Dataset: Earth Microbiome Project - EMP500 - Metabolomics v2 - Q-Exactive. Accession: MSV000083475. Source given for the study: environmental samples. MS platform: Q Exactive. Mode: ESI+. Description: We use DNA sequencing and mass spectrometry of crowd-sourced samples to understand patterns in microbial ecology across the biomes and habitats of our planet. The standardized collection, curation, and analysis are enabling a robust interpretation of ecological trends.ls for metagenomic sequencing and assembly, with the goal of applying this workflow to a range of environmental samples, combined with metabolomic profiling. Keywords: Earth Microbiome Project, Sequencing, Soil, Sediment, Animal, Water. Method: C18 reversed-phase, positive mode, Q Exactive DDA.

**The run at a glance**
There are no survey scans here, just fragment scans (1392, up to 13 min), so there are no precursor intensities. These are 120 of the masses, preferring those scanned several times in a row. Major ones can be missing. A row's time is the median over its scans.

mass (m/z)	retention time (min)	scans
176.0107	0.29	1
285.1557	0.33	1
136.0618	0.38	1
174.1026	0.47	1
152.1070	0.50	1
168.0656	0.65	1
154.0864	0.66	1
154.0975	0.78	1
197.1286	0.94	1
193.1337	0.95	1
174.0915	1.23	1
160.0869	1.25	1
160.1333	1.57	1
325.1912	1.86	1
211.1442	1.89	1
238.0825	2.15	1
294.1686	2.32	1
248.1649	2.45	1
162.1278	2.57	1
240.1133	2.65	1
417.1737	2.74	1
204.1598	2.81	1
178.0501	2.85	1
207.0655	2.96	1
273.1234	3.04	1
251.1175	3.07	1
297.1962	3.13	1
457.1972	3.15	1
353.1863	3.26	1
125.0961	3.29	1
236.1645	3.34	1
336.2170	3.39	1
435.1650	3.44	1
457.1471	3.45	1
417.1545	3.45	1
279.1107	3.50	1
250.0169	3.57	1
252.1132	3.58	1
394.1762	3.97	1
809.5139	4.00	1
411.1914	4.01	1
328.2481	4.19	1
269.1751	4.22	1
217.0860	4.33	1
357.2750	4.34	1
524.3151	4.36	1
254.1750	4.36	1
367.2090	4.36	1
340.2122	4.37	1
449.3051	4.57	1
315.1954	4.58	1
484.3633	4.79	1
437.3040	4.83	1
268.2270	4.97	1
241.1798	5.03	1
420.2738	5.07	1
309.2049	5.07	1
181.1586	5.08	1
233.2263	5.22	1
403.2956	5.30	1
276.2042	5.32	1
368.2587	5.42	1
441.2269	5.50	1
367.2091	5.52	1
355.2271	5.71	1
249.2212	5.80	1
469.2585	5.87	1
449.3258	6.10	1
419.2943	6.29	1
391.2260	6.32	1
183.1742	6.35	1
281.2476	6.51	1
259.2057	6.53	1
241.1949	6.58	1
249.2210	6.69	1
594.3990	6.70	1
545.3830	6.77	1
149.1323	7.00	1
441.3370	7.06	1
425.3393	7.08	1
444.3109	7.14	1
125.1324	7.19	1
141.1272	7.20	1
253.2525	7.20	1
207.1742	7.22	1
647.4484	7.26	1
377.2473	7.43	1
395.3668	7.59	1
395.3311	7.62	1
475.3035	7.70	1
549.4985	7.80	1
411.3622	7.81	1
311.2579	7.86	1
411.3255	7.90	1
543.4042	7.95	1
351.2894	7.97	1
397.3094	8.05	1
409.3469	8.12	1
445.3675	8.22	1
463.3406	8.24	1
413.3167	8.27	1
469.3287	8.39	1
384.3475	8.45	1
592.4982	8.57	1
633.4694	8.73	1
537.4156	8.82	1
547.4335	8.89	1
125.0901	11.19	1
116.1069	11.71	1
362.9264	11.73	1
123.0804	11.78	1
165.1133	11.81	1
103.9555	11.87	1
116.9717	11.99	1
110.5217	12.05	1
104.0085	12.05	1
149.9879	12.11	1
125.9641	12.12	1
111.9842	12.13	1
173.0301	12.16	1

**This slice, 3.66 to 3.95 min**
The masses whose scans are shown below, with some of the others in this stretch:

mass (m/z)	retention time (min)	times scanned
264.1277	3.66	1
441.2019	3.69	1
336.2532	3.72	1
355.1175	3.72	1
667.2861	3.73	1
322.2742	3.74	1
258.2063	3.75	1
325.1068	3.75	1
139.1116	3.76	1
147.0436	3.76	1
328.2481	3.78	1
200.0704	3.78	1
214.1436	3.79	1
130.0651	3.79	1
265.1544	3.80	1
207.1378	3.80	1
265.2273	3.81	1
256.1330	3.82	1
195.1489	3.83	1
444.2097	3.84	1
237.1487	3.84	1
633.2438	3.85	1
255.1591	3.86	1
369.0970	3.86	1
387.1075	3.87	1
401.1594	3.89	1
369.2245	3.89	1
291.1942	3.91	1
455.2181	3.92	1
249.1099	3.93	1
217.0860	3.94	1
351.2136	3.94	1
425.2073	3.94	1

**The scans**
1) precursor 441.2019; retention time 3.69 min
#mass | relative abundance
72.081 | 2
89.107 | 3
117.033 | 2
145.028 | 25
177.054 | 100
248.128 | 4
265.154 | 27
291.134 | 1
Level 3: C24H28N2O6 | [M+H]+ | Diferuloyl putrescine or isomer | COc1cc(C=CC(=O)NCCCCNC(=O)C=Cc2ccc(O)c(OC)c2)ccc1O.
Peaks:
117.033 C8H5O+
145.028 C9H5O2+
177.054 C10H9O3+
248.128 C14H18NO3+ loss of C10H11NO3
265.154 C14H21N2O3+ loss of C10H8O3
291.134 C15H19N2O4+ loss of C9H10O2

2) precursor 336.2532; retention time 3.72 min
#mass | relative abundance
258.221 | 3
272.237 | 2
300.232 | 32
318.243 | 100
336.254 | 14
Likely formula C20H33NO3 ([M+H]+, ion C20H34NO3+).
Peaks:
300.232 C20H30NO+ loss of 2 H2O
318.243 C20H32NO2+ loss of H2O
336.254 precursor
Ranked candidates for C20H33NO3 [M+H]+:
CCCCCCC=CC1C2CC(NO2)C1CC=CCCCC(=O)O (12%)
CCCCCCCCC1=C2CC(ON2)C1CC=CCCCC(=O)O (7%)
other (81%)

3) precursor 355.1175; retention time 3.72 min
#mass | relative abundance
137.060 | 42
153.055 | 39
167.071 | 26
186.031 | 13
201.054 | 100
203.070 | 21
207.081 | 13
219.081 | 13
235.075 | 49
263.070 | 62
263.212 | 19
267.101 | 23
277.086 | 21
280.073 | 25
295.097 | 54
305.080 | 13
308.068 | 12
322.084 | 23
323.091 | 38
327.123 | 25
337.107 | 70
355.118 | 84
Ion formula C20H19O6+; adduct and structure open.
Peaks:
137.060 C8H9O2+
153.055 C8H9O3+
167.071 C9H11O3+ loss of C11H8O3
186.031 C11H6O3+•
201.054 C12H9O3+ loss of C8H10O3
203.070 C12H11O3+ loss of C8H8O3
207.081 C15H11O+ loss of C5H8O5
219.081 C16H11O+ loss of C4H8O5
235.075 C16H11O2+ loss of C4H8O4
263.070 C17H11O3+ loss of C3H8O3
267.101 C17H15O3+ loss of C3H4O3
277.086 C18H13O3+ loss of C2H6O3
280.073 C17H12O4+•
295.097 C18H15O4+ loss of C2H4O2
305.080 C19H13O4+
308.068 C18H12O5+•
322.084 C19H14O5+•
323.091 C19H15O5+ loss of CH4O
327.123 C19H19O5+ loss of CO
337.107 C20H17O5+ loss of H2O
355.118 precursor

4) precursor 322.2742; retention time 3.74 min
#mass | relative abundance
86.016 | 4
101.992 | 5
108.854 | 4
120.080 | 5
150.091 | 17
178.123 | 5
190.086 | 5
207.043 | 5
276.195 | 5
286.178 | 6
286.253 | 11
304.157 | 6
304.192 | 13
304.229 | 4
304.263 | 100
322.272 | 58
Losses from the precursor: H2O to 304.263, 2 H2O to 286.253. Candidate ion formulas, none certain: C20H36NO2+, score 0.90. If right, neutral C20H35NO2, [M+H]+. If C20H36NO2+: peaks explained: 304.263 C20H34NO+, 286.253 C20H32N+, 178.123 C11H16NO+, 150.091 C9H12NO+, 120.080 C8H10N+. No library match.

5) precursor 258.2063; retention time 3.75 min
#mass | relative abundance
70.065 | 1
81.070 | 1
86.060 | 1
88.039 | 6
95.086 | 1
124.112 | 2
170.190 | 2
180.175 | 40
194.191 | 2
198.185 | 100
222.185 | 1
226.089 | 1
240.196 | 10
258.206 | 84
Likely formula C14H27NO3 ([M+H]+, ion C14H28NO3+). Class: Carboxylic acids and derivatives.
Peaks:
88.039 C3H6NO2+ loss of C11H22O
180.175 C12H22N+ loss of C2H6O3
198.185 C12H24NO+ loss of C2H4O2
240.196 C14H26NO2+ loss of H2O
258.206 precursor

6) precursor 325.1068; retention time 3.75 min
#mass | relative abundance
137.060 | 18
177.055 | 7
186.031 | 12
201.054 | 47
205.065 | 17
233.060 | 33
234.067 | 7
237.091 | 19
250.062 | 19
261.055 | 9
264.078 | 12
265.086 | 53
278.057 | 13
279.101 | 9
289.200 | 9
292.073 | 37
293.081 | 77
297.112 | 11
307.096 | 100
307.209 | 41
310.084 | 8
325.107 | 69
Ion formula C19H17O5+; adduct and structure open.
Peaks:
137.060 C8H9O2+ loss of C11H8O3
177.055 C10H9O3+ loss of C9H8O2
186.031 C11H6O3+•
201.054 C12H9O3+ loss of C7H8O2
205.065 C15H9O+ loss of C4H8O4
233.060 C16H9O2+ loss of C3H8O3
237.091 C16H13O2+ loss of C3H4O3
250.062 C16H10O3+•
261.055 C17H9O3+
264.078 C17H12O3+•
265.086 C17H13O3+ loss of C2H4O2
278.057 C17H10O4+•
279.101 C18H15O3+ loss of CH2O2
292.073 C18H12O4+•
293.081 C18H13O4+ loss of CH4O
297.112 C18H17O4+ loss of CO
307.096 C19H15O4+ loss of H2O
325.107 precursor

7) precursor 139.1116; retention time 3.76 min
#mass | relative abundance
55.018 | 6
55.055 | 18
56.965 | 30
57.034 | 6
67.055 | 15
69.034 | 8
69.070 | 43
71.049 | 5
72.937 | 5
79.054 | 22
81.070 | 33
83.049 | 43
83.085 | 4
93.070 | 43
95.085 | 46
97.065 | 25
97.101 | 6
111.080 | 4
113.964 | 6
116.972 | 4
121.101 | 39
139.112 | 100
Ion formula C9H15O+; adduct and structure open.
Peaks:
55.018 C3H3O+ loss of C6H12
55.055 C4H7+ loss of C5H8O
57.034 C3H5O+ loss of C6H10
67.055 C5H7+ loss of C4H8O
69.034 C4H5O+ loss of C5H10
69.070 C5H9+ loss of C4H6O
71.049 C4H7O+ loss of C5H8
79.054 C6H7+ loss of C3H8O
81.070 C6H9+ loss of C3H6O
83.049 C5H7O+ loss of C4H8
83.085 C6H11+ loss of C3H4O
93.070 C7H9+ loss of C2H6O
95.085 C7H11+ loss of C2H4O
97.065 C6H9O+ loss of C3H6
97.101 C7H13+ loss of C2H2O
111.080 C7H11O+ loss of C2H4
139.112 precursor

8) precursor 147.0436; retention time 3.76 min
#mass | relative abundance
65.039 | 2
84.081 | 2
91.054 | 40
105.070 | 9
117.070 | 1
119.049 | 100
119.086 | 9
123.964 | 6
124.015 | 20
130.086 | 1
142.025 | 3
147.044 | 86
Ion formula C9H7O2+; adduct and structure open.
Peaks:
91.054 C7H7+ loss of C2O2
119.049 C8H7O+ loss of CO
147.044 precursor

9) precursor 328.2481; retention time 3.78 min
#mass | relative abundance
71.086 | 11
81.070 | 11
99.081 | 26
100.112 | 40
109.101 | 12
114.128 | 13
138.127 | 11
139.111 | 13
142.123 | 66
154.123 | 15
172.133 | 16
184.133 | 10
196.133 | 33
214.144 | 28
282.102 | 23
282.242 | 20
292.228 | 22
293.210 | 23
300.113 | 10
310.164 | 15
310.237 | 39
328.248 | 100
Ion formula C18H34NO4+; adduct and structure open.
Peaks:
71.086 C5H11+
81.070 C6H9+
99.081 C6H11O+
100.112 C6H14N+
109.101 C8H13+
114.128 C7H16N+
138.127 C9H16N+ loss of C9H18O4
139.111 C9H15O+ loss of C9H19NO3
142.123 C8H16NO+ loss of C10H18O3
154.123 C9H16NO+ loss of C9H18O3
172.133 C9H18NO2+ loss of C9H16O2
184.133 C10H18NO2+ loss of C8H16O2
196.133 C11H18NO2+ loss of C7H16O2
214.144 C11H20NO3+ loss of C7H14O
282.242 C17H32NO2+ loss of CH2O2
292.228 C18H30NO2+ loss of 2 H2O
310.237 C18H32NO3+ loss of H2O
328.248 precursor

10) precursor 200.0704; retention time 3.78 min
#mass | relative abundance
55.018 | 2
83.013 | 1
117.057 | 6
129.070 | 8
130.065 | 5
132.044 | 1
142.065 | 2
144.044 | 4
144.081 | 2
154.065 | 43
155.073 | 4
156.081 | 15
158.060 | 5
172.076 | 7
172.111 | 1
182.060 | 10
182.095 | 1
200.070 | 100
Likely formula C12H9NO2 ([M+H]+, ion C12H10NO2+). Class: Indoles and derivatives.
Peaks:
55.018 C3H3O+ loss of C9H7NO
117.057 C8H7N+•
129.070 C10H9+ loss of C2HNO2
130.065 C9H8N+ loss of C3H2O2
142.065 C10H8N+ loss of C2H2O2
144.044 C9H6NO+ loss of C3H4O
144.081 C10H10N+ loss of C2O2
154.065 C11H8N+ loss of CH2O2
155.073 C11H9N+•
156.081 C11H10N+ loss of CO2
158.060 C10H8NO+ loss of C2H2O
172.076 C11H10NO+ loss of CO
182.060 C12H8NO+ loss of H2O
200.070 precursor
Ranked candidates for C12H9NO2 [M+H]+:
4-(1H-indol-5-yl)but-3-ynoic acid, O=C(O)CC#Cc1ccc2[nH]ccc2c1 (8%)
3-(1H-indol-3-yl)-2H-furan-5-one, O=C1C=C(c2c[nH]c3ccccc23)CO1 (3%)
other (89%)

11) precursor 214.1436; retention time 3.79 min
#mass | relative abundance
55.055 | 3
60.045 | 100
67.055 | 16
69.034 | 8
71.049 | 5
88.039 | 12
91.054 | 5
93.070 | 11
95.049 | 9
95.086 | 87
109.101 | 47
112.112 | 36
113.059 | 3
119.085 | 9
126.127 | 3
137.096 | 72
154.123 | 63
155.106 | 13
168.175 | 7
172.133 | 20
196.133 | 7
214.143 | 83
Ion formula C11H20NO3+; adduct and structure open. Class: Carboxylic acids and derivatives.
Peaks:
60.045 C2H6NO+ loss of C9H14O2
67.055 C5H7+ loss of C6H13NO3
69.034 C4H5O+ loss of C7H15NO2
71.049 C4H7O+ loss of C7H13NO2
88.039 C3H6NO2+ loss of C8H14O
91.054 C7H7+
93.070 C7H9+ loss of C4H11NO3
95.049 C6H7O+ loss of C5H13NO2
95.086 C7H11+ loss of C4H9NO3
109.101 C8H13+ loss of C3H7NO3
112.112 C7H14N+ loss of C4H6O3
119.085 C9H11+
137.096 C9H13O+ loss of C2H7NO2
154.123 C9H16NO+ loss of C2H4O2
155.106 C9H15O2+ loss of C2H5NO
172.133 C9H18NO2+ loss of C2H2O
196.133 C11H18NO2+ loss of H2O
214.143 precursor

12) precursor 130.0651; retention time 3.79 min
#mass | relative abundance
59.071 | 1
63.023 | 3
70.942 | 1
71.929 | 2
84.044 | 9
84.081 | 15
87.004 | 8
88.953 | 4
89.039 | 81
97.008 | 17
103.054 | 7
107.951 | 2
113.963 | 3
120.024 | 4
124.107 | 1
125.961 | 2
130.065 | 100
Ion formula C9H8N+; adduct and structure open.
Peaks:
63.023 C5H3+ loss of C4H5N
89.039 C7H5+ loss of C2H3N
103.054 C8H7+ loss of HCN
130.065 precursor

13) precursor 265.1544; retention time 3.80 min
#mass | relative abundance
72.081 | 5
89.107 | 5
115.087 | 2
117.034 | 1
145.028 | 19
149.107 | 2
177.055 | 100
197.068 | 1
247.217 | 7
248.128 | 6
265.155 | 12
[M+H]+ of Feruloylputrescine (C14H20N2O3); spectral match. COc1cc(C=CC(=O)NCCCCN)ccc1O.
Peaks:
72.081 C4H10N+ (piece *CCCCN)
89.107 C4H13N2+ (piece *NCCCCN)
115.087 C5H11N2O+ (piece *C(=O)NCCCCN)
117.034 C8H5O+ loss of C6H16N2O2
145.028 C9H5O2+
177.055 C10H9O3+ feruloyl acylium
248.128 C14H18NO3+ loss of NH3
265.155 precursor

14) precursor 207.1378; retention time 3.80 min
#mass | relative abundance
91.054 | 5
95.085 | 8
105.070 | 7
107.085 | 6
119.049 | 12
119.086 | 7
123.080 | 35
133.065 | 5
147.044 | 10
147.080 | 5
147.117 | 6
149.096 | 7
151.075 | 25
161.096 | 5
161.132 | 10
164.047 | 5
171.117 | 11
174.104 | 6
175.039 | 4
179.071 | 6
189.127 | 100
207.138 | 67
Ion formula C13H19O2+; adduct and structure open.
Peaks:
91.054 C7H7+ loss of C6H12O2
95.085 C7H11+ loss of C6H8O2
105.070 C8H9+ loss of C5H10O2
107.085 C8H11+ loss of C5H8O2
119.049 C8H7O+ loss of C5H12O
119.086 C9H11+ loss of C4H8O2
123.080 C8H11O+ loss of C5H8O
133.065 C9H9O+ loss of C4H10O
147.080 C10H11O+ loss of C3H8O
147.117 C11H15+ loss of C2H4O2
149.096 C10H13O+ loss of C3H6O
151.075 C9H11O2+ loss of C4H8
161.096 C11H13O+ loss of C2H6O
161.132 C12H17+ loss of CH2O2
171.117 C13H15+ loss of 2 H2O
189.127 C13H17O+ loss of H2O
207.138 precursor

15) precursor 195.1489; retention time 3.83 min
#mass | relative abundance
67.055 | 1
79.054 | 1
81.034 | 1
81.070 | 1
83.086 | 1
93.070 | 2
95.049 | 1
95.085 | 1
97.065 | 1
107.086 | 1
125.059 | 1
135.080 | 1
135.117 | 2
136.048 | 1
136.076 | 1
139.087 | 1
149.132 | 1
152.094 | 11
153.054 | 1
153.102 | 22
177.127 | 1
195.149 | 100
Best ion formula, uncertain: C11H19N2O+.
Peaks:
79.054 C6H7+ loss of C5H12N2O
81.034 C5H5O+ loss of C6H14N2
81.070 C6H9+ loss of C5H10N2O
93.070 C7H9+ loss of C4H10N2O
95.049 C6H7O+ loss of C5H12N2
107.086 C8H11+ loss of C3H8N2O
135.080 C9H11O+ loss of C2H8N2
135.117 C10H15+ loss of CH4N2O
139.087 C7H11N2O+ loss of C4H8
152.094 C8H12N2O+•
153.102 C8H13N2O+ loss of C3H6
195.149 precursor

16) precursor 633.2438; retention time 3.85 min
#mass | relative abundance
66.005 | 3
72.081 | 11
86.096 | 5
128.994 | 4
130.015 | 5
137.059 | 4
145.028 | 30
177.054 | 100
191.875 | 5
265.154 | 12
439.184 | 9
Small ions: 86.096 C5H12N+, 72.081 C4H10N+. Formula: undetermined. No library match.

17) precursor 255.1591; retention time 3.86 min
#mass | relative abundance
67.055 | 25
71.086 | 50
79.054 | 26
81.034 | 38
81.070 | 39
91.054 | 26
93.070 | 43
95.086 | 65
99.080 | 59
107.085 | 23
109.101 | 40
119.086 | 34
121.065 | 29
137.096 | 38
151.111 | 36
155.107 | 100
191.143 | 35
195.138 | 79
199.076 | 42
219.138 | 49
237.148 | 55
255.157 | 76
Ion formula C14H23O4+; adduct and structure open.
Peaks:
67.055 C5H7+ loss of C9H16O4
71.086 C5H11+ loss of C9H12O4
79.054 C6H7+ loss of C8H16O4
81.034 C5H5O+ loss of C9H18O3
81.070 C6H9+ loss of C8H14O4
91.054 C7H7+ loss of C7H16O4
93.070 C7H9+ loss of C7H14O4
95.086 C7H11+ loss of C7H12O4
99.080 C6H11O+ loss of C8H12O3
107.085 C8H11+ loss of C6H12O4
109.101 C8H13+ loss of C6H10O4
119.086 C9H11+ loss of C5H12O4
121.065 C8H9O+ loss of C6H14O3
137.096 C9H13O+ loss of C5H10O3
151.111 C10H15O+ loss of C4H8O3
155.107 C9H15O2+ loss of C5H8O2
191.143 C13H19O+ loss of CH2O2 + H2O
195.138 C12H19O2+ loss of C2H4O2
219.138 C14H19O2+ loss of 2 H2O
237.148 C14H21O3+ loss of H2O
255.157 precursor

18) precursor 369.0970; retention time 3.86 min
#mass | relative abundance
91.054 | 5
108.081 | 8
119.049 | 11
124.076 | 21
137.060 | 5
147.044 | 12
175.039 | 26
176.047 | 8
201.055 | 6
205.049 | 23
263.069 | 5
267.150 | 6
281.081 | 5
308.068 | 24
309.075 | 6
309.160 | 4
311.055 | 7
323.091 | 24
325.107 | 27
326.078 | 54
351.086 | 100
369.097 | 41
Ion formula C20H17O7+; adduct and structure open.
Peaks:
91.054 C7H7+
119.049 C8H7O+
137.060 C8H9O2+
147.044 C9H7O2+
175.039 C10H7O3+ loss of C10H10O4
201.055 C12H9O3+ loss of C8H8O4
205.049 C11H9O4+ loss of C9H8O3
263.069 C17H11O3+ loss of C3H6O4
281.081 C17H13O4+ loss of C3H4O3
308.068 C18H12O5+•
309.075 C18H13O5+ loss of C2H4O2
311.055 C17H11O6+ loss of C3H6O
323.091 C19H15O5+ loss of CH2O2
325.107 C19H17O5+ loss of CO2
326.078 C18H14O6+•
351.086 C20H15O6+ loss of H2O
369.097 precursor

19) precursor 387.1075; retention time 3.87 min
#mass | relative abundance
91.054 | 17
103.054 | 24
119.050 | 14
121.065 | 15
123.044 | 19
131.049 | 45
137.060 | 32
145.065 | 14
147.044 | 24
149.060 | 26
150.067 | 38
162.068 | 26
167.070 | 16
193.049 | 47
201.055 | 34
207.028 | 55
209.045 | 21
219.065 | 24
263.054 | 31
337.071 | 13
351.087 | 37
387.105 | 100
C20H19O8+ fits the precursor's mass; [M+H]+ of C20H18O8. Structure not assigned.
Peaks:
91.054 C7H7+
103.054 C8H7+
119.050 C8H7O+
121.065 C8H9O+
123.044 C7H7O2+
131.049 C9H7O+
137.060 C8H9O2+
145.065 C10H9O+
147.044 C9H7O2+
149.060 C9H9O2+
150.067 C9H10O2+•
162.068 C10H10O2+•
167.070 C9H11O3+
193.049 C10H9O4+ loss of C10H10O4
201.055 C12H9O3+ loss of C8H10O5
207.028 C10H7O5+ loss of C10H12O3
209.045 C10H9O5+ loss of C10H10O3
219.065 C12H11O4+ loss of C8H8O4
263.054 C13H11O6+ loss of C7H8O2
337.071 C19H13O6+
387.105 precursor

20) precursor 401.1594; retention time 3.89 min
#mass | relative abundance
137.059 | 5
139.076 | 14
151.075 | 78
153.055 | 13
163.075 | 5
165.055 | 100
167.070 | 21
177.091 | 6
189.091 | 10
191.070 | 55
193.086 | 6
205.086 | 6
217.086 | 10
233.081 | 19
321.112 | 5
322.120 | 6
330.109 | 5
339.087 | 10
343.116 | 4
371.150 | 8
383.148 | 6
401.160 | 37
Ion formula C22H25O7+; adduct and structure open.
Peaks:
137.059 C8H9O2+
139.076 C8H11O2+
151.075 C9H11O2+
153.055 C8H9O3+
163.075 C10H11O2+
165.055 C9H9O3+
167.070 C9H11O3+
177.091 C11H13O2+
189.091 C12H13O2+
191.070 C11H11O3+
193.086 C11H13O3+
205.086 C12H13O3+ loss of C10H12O4
217.086 C13H13O3+ loss of C9H12O4
233.081 C13H13O4+ loss of C9H12O3
321.112 C20H17O4+
339.087 C19H15O6+
371.150 C21H23O6+ loss of CH2O
383.148 C22H23O6+ loss of H2O
401.160 precursor

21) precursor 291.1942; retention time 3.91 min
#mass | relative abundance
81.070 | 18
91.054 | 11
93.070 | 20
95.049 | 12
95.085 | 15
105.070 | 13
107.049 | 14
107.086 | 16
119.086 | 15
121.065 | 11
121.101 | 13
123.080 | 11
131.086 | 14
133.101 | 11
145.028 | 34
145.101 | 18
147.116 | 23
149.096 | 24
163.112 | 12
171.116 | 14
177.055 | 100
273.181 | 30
Ion formula C18H27O3+; adduct and structure open.
Peaks:
81.070 C6H9+
91.054 C7H7+
93.070 C7H9+ loss of C11H18O3
95.049 C6H7O+ loss of C12H20O2
95.085 C7H11+ loss of C11H16O3
105.070 C8H9+ loss of C10H18O3
107.049 C7H7O+ loss of C11H20O2
107.086 C8H11+ loss of C10H16O3
119.086 C9H11+ loss of C9H16O3
121.065 C8H9O+ loss of C10H18O2
123.080 C8H11O+ loss of C10H16O2
131.086 C10H11+ loss of C8H16O3
133.101 C10H13+ loss of C8H14O3
145.028 C9H5O2+
145.101 C11H13+ loss of C7H14O3
147.116 C11H15+ loss of C7H12O3
149.096 C10H13O+ loss of C8H14O2
163.112 C11H15O+ loss of C7H12O2
171.116 C13H15+ loss of C5H12O3
177.055 C10H9O3+ loss of C8H18

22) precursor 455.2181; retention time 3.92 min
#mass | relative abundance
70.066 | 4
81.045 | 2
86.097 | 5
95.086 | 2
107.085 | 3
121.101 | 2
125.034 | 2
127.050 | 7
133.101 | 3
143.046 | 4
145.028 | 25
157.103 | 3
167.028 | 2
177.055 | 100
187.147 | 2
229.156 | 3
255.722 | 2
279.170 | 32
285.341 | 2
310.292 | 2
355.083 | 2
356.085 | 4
Likely formula C25H30N2O6 ([M+H]+, ion C25H31N2O6+).
Peaks:
86.097 C5H12N+
127.050 C5H7N2O2+
145.028 C9H5O2+
177.055 C10H9O3+
279.170 C15H23N2O3+ loss of C10H8O3
Ranked candidates for C25H30N2O6 [M+H]+:
COc1cc(C=CC(=O)NCCCCCNC(=O)C=Cc2ccc(O)c(OC)c2)ccc1O (in silico) (21%)
other (79%)

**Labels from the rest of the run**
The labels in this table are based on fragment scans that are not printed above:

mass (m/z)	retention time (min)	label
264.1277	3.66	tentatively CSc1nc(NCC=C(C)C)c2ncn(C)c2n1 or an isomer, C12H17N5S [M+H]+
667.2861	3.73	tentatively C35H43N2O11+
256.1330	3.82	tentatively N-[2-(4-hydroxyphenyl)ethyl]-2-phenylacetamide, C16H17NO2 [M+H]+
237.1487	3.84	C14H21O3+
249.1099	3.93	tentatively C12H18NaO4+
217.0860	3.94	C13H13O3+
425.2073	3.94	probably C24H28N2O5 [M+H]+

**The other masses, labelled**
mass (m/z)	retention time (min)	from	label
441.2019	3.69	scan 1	tentatively Diferuloyl putrescine or an isomer, C24H28N2O6 [M+H]+
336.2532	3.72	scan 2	probably C20H33NO3 [M+H]+
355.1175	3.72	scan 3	C20H19O6+
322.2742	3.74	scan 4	no label
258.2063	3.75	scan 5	probably C14H27NO3 [M+H]+
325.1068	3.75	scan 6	C19H17O5+
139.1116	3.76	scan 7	C9H15O+
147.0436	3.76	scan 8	C9H7O2+
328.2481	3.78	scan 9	C18H34NO4+
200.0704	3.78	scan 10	probably C12H9NO2 [M+H]+
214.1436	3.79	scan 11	C11H20NO3+
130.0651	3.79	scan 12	C9H8N+
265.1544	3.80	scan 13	putatively Feruloylputrescine, C14H20N2O3 [M+H]+
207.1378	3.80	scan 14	C13H19O2+
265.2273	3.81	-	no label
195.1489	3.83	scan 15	tentatively C11H19N2O+
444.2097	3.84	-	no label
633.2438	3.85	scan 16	no label
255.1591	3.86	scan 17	C14H23O4+
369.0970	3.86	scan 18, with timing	probably [M+H-H2O]+ of the molecule that gives 387.1075 (C20H18O8)
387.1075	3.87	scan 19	probably C20H18O8 [M+H]+
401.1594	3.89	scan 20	C22H25O7+
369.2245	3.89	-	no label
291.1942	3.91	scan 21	C18H27O3+
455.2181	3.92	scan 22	probably C25H30N2O6 [M+H]+
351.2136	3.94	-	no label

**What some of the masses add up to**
- At 3.87 min, 2 masses probably come from one molecule, C20H18O8: 387.1075 [M+H]+ and 369.0970 [M+H-H2O]+.